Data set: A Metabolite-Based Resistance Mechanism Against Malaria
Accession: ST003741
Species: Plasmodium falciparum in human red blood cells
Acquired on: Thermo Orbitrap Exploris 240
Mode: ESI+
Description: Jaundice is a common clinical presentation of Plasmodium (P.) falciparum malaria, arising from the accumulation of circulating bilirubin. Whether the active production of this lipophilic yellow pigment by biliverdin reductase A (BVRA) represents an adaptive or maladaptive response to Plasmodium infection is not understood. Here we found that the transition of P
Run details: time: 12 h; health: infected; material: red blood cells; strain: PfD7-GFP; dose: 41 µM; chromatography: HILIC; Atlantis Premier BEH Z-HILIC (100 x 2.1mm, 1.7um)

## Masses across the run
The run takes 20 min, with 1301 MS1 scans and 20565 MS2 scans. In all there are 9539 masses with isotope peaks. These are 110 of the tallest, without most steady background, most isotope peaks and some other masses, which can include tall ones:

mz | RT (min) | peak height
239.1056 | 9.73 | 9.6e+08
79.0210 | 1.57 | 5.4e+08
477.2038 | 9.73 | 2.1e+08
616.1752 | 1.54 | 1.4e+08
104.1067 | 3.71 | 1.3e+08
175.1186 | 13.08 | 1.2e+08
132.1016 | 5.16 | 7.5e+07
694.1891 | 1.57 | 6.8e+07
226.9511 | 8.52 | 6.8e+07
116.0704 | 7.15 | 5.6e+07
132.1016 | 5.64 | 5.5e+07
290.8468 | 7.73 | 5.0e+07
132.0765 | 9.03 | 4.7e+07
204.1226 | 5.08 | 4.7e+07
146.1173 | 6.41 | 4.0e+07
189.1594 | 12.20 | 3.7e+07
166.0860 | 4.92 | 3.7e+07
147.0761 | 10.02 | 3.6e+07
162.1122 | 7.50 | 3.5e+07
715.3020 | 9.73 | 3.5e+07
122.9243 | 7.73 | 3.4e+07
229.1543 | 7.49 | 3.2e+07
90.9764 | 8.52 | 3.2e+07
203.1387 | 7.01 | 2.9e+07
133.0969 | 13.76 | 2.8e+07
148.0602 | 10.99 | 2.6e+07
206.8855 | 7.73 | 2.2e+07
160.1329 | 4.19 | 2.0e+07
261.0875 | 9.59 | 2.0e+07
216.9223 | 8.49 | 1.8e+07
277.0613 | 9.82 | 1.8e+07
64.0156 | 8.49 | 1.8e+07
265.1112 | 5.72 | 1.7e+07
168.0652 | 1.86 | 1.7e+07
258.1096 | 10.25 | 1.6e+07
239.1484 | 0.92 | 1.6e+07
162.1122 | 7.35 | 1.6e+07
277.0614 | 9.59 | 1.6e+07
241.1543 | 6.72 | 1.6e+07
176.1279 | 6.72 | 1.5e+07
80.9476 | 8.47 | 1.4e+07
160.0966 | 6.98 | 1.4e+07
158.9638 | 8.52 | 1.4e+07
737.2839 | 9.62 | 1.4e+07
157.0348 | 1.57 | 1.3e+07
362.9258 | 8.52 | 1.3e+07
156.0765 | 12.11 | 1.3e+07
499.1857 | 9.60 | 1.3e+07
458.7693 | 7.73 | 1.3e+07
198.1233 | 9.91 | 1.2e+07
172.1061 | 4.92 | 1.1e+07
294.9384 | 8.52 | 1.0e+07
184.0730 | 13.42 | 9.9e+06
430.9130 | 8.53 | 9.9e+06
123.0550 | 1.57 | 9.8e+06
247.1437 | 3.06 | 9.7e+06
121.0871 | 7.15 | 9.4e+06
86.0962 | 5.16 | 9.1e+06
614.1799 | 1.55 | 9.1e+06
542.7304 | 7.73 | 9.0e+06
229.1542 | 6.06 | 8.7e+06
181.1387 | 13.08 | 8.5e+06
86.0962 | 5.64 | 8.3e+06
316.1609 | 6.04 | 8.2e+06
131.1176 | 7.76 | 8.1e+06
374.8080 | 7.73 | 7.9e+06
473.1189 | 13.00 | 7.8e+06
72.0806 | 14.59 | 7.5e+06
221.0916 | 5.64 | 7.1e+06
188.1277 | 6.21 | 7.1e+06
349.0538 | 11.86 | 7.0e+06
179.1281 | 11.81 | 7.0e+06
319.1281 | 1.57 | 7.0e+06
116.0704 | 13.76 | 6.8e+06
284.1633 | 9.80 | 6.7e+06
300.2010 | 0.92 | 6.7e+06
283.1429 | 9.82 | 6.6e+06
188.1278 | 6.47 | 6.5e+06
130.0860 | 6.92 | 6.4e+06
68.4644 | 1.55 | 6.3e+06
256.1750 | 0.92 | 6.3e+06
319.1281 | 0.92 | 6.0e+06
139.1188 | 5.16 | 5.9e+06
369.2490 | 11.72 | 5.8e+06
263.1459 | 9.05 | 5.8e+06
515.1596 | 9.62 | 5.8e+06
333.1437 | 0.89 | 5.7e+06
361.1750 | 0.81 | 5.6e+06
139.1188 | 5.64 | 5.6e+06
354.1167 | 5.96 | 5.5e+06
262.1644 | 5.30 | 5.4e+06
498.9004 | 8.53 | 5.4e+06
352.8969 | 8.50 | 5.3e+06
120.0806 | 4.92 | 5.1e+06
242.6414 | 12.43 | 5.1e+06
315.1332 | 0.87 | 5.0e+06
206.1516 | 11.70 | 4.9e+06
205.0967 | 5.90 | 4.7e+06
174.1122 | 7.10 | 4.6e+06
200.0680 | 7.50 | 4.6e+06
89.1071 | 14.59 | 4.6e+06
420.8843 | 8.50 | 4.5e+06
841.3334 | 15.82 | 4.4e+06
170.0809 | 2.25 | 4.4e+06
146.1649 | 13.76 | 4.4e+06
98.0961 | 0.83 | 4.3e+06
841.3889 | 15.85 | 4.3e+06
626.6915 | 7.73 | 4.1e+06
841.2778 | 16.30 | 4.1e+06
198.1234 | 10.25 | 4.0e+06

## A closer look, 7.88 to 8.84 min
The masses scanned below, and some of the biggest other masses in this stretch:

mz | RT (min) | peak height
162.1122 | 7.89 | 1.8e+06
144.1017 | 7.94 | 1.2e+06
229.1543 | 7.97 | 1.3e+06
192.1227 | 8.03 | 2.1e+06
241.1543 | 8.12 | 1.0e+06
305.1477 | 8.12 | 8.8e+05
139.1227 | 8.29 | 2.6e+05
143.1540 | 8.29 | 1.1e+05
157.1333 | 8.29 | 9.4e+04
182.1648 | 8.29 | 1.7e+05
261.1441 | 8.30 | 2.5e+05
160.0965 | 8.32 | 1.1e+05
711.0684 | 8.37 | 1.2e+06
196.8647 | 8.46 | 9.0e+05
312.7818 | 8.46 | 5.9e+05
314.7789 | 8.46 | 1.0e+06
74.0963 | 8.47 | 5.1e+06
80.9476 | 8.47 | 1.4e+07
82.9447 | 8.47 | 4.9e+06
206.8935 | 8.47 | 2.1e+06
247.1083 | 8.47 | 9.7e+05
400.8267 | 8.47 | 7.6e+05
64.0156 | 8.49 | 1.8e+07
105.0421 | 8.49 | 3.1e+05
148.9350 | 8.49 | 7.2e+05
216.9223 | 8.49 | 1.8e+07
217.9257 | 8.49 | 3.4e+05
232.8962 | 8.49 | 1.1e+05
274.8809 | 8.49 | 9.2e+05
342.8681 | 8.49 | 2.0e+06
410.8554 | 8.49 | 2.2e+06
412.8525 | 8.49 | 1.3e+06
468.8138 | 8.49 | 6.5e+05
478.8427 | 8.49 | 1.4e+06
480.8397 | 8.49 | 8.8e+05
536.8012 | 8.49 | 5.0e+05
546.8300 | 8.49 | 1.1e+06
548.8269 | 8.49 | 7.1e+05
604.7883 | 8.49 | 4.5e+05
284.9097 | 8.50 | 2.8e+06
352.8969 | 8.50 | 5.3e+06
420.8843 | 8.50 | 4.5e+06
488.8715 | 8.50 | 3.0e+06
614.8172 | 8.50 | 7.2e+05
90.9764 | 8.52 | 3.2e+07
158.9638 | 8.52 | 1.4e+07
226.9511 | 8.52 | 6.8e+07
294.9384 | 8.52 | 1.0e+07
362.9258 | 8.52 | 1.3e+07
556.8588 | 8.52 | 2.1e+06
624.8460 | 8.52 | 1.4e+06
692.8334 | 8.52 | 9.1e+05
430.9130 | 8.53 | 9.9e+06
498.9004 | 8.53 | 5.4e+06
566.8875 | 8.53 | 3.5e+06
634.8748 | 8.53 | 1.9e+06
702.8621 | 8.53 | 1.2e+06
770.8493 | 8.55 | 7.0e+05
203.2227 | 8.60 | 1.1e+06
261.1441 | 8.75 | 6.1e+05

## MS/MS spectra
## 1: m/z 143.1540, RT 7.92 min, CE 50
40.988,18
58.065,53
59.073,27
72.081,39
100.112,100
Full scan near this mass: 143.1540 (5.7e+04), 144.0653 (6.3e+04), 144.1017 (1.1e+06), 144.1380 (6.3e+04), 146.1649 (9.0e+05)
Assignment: Likely formula C8H18N2 ([M+H]+, ion C8H19N2+). (p = 0.79).
Peaks: 58.065 C3H8N+ (loss of C5H11N); 72.081 C4H10N+ (loss of C4H9N); 100.112 C6H14N+ (loss of C2H5N)

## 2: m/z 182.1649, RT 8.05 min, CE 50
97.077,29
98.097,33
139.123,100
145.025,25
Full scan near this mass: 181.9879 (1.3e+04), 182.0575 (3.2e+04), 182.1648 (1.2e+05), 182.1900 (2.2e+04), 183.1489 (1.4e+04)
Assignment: Composition C10H20N3+; not identified further. (p = 0.99).
Peaks: 98.097 C6H12N+ (loss of C4H8N2); 139.123 C8H15N2+ (loss of C2H5N)

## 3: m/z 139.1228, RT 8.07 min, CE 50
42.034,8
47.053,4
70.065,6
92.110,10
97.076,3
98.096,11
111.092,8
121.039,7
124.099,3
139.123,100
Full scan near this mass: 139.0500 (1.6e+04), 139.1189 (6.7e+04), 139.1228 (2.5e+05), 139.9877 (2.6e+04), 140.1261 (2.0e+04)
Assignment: Composition C8H15N2+; not identified further. (p = 1.00).
Peaks: 42.034 C2H4N+ (loss of C6H11N); 70.065 C4H8N+ (loss of C4H7N); 97.076 C5H9N2+ (loss of C3H6); 98.096 C6H12N+ (loss of C2H3N); 111.092 C6H11N2+ (loss of C2H4); 139.123 C8H15N2+ (precursor)

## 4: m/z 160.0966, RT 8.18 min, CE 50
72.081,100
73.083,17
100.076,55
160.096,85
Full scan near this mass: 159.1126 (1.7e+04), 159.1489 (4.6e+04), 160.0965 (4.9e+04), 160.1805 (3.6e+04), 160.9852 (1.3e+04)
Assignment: Likely formula C7H13NO3 ([M+H]+, ion C7H14NO3+). (p = 0.91).
Peaks: 72.081 C4H10N+ (loss of C3H4O3); 100.076 C5H10NO+ (loss of C2H4O2); 160.096 C7H14NO3+ (precursor)

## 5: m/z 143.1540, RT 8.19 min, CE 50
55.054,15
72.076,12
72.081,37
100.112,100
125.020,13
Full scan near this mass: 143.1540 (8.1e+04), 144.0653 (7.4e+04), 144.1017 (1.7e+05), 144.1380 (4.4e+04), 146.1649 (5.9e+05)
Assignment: Composition C8H19N2+; not identified further. (p = 1.00).
Peaks: 55.054 C4H7+ (loss of C4H12N2); 72.081 C4H10N+ (loss of C4H9N); 100.112 C6H14N+ (loss of C2H5N)

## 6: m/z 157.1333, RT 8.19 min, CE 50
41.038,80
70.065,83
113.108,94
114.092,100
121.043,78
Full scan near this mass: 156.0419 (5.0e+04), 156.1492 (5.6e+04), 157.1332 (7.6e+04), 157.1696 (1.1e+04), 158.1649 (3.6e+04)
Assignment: Likely formula C8H16N2O ([M+H]+, ion C8H17N2O+). (p = 0.91).
Peaks: 41.038 C3H5+ (loss of C5H12N2O); 70.065 C4H8N+ (loss of C4H9NO); 113.108 C6H13N2+ (loss of C2H4O); 114.092 C6H12NO+ (loss of C2H5N)
Possible structures for C8H16N2O [M+H]+ (probability): 0.14 4-[2-(aziridin-1-yl)ethyl]morpholine, C1CN(CCN2CC2)CCO1; 0.03 1,5-diazabicyclo[3.2.2]nonan-3-ylmethanol, OCC1CN2CCN(CC2)C1; 0.83 other

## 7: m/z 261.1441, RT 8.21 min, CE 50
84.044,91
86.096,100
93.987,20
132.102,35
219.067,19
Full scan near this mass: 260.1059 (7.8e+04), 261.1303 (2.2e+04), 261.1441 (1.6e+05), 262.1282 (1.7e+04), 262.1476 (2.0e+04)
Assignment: Likely formula C11H20N2O5 ([M+H]+, ion C11H21N2O5+). (p = 0.98). Likely class: Carboxylic acids and derivatives.
Peaks: 84.044 C4H6NO+ (loss of C7H15NO4); 86.096 C5H12N+ (loss of C6H9NO5); 132.102 C6H14NO2+ (loss of C5H7NO3)
Possible structures for C11H20N2O5 [M+H]+ (probability): 0.19 gamma-Glutamylleucine, CC(C)CC(NC(=O)CCC(N)C(=O)O)C(=O)O; 0.11 gamma-Glu-Ile, CCC(C)C(NC(=O)CCC(N)C(=O)O)C(=O)O; 0.09 Glu-Leu, CC(C)CC(NC(=O)C(N)CCC(=O)O)C(=O)O; 0.61 other

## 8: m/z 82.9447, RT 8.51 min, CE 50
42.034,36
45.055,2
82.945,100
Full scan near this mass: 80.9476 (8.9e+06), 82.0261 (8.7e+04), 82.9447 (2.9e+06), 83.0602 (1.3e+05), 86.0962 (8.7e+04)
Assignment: Tentative composition CHCl2+. May be an in-source fragment.

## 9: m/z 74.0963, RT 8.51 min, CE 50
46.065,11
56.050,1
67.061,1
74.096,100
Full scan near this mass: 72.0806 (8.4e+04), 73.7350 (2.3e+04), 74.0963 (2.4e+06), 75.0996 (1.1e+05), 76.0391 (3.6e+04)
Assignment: Composition C4H12N+; not identified further. (p = 1.00). Likely class: Organonitrogen compounds. May be an in-source fragment.
Peaks: 46.065 C2H8N+ (loss of C2H4); 74.096 C4H12N+ (precursor)

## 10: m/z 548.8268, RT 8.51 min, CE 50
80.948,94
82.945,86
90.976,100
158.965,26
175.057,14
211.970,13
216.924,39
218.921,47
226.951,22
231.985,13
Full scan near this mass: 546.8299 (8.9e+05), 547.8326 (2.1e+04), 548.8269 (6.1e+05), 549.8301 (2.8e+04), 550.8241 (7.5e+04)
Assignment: Reads as inorganic or metal-containing ion. (p = 0.80)

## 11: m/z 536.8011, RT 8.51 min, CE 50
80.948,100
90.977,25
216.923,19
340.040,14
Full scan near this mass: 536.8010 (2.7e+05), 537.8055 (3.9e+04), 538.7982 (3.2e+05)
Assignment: Reads as inorganic or metal-containing ion. (p = 0.80)

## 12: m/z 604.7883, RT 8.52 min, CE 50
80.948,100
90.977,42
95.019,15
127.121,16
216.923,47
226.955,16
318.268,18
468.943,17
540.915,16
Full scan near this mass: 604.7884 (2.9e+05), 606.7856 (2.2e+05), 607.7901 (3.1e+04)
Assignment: Reads as inorganic or metal-containing ion. (p = 0.80)

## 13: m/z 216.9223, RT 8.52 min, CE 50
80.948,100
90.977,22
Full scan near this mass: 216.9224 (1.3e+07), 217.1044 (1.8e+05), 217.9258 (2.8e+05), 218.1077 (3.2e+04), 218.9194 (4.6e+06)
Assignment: Probably not a sample metabolite as such: salt cluster ion, C2O2ClF3Na3+. (p = 0.97)

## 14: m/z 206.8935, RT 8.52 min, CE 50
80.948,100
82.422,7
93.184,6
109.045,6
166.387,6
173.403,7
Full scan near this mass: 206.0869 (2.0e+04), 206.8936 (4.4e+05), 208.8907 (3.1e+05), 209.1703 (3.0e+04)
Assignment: Probably not a sample metabolite as such: salt cluster ion, CHO2Cl2Na4+. A better scan would help confirm this. (p = 0.95)

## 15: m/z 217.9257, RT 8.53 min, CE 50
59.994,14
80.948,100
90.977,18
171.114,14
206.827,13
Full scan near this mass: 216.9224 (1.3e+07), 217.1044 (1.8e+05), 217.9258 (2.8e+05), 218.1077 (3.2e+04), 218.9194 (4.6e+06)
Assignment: Reads as inorganic or metal-containing ion. (p = 0.65)

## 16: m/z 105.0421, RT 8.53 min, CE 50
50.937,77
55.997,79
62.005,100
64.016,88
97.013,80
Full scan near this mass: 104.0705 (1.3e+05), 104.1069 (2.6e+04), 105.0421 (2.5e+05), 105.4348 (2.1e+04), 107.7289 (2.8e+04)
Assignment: Composition C4H6N2Na+; not identified further. This ion alone may not settle the call. Some main peaks are unassigned, so the spectrum may be mixed.

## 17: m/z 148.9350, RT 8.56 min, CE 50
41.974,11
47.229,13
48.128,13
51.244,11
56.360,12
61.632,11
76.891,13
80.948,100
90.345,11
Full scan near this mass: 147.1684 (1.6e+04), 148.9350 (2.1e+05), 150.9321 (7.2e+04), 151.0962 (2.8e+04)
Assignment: Probably not a sample metabolite as such: salt cluster ion, CHO2ClNa3+. A better scan would help confirm this. (p = 0.95)

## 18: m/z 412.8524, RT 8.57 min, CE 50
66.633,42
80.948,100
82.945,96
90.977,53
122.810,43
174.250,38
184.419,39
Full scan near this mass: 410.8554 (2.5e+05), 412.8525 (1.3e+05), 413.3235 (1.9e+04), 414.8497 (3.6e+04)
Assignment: Reads as inorganic or metal-containing ion. A better scan would help confirm this. (p = 0.78)

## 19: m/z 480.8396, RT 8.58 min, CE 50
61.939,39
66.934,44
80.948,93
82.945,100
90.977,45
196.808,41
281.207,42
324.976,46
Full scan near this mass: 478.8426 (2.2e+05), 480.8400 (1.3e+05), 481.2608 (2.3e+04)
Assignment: Reads as inorganic or metal-containing ion. (p = 0.65)

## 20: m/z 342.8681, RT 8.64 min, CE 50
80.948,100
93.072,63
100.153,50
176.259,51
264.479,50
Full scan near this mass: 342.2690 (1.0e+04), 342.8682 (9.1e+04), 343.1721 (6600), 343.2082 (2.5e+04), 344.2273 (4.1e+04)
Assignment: Probably not a sample metabolite as such: salt cluster ion, C3H3O6Cl2Na6+. A better scan would help confirm this. (p = 0.93)

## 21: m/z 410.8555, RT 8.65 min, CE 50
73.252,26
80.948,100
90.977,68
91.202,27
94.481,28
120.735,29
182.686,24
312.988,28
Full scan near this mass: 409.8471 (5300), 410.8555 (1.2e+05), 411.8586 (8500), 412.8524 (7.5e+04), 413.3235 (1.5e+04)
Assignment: Probably not a sample metabolite as such: salt cluster ion, C4H4O8Cl2Na7+. A better scan would help confirm this. (p = 0.87)

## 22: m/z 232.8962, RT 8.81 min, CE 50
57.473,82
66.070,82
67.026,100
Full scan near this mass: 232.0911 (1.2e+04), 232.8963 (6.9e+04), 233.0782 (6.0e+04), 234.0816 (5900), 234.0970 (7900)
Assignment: Probably not a sample metabolite as such: salt cluster ion, C2O2ClF3Na2K+. A better scan would help confirm this. (p = 0.94)

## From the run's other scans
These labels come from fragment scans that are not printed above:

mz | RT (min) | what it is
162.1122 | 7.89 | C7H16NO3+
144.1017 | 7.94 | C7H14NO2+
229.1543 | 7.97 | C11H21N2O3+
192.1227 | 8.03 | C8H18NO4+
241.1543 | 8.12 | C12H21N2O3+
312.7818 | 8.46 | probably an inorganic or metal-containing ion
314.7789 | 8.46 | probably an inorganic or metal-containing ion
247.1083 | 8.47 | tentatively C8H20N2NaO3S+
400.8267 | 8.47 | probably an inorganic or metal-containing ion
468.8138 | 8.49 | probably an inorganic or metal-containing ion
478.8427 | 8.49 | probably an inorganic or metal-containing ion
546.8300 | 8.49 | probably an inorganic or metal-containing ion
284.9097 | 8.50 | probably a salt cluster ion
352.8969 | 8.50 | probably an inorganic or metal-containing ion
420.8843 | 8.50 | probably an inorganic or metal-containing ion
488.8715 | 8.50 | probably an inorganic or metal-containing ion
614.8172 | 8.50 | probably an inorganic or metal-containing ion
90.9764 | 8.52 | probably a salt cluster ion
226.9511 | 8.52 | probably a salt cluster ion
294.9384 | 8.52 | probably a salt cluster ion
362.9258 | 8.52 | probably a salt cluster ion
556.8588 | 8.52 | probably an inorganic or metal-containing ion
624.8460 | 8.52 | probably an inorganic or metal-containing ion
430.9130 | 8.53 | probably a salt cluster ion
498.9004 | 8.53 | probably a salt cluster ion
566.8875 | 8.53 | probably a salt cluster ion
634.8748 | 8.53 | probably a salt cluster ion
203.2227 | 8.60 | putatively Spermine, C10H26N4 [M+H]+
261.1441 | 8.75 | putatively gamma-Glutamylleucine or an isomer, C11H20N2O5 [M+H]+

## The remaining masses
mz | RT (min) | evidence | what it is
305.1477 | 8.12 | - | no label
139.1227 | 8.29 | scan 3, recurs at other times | C8H15N2+ (perhaps background, or a peak's tail)
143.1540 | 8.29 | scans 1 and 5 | probably C8H18N2 [M+H]+
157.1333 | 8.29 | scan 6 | probably C8H16N2O [M+H]+
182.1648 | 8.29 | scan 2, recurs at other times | C10H20N3+ (perhaps background, or a peak's tail)
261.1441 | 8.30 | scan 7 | probably C11H20N2O5 [M+H]+
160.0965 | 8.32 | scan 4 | probably C7H13NO3 [M+H]+
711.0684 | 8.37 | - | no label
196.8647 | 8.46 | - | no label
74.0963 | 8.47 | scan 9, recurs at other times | C4H12N+ (perhaps background, or a peak's tail)
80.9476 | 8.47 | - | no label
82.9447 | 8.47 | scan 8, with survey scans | probably an isotope peak of 80.9476, and not the ion that its scan alone suggests
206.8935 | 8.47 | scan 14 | probably a salt cluster ion
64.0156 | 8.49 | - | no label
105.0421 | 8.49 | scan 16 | probably C4H6N2Na+ (the spectrum may be mixed)
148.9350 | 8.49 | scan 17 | probably a salt cluster ion
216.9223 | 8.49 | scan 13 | probably a salt cluster ion
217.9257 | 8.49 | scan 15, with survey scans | probably an isotope peak of 216.9223
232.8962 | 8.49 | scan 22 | probably a salt cluster ion
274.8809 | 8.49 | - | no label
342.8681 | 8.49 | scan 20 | probably a salt cluster ion
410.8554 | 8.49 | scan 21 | probably a salt cluster ion
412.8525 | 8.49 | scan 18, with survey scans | probably an isotope peak of 410.8554
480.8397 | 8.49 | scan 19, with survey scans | probably an isotope peak of 478.8427
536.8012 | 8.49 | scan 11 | probably an inorganic or metal-containing ion
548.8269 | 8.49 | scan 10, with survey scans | probably an isotope peak of 546.8300
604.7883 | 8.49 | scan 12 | probably an inorganic or metal-containing ion
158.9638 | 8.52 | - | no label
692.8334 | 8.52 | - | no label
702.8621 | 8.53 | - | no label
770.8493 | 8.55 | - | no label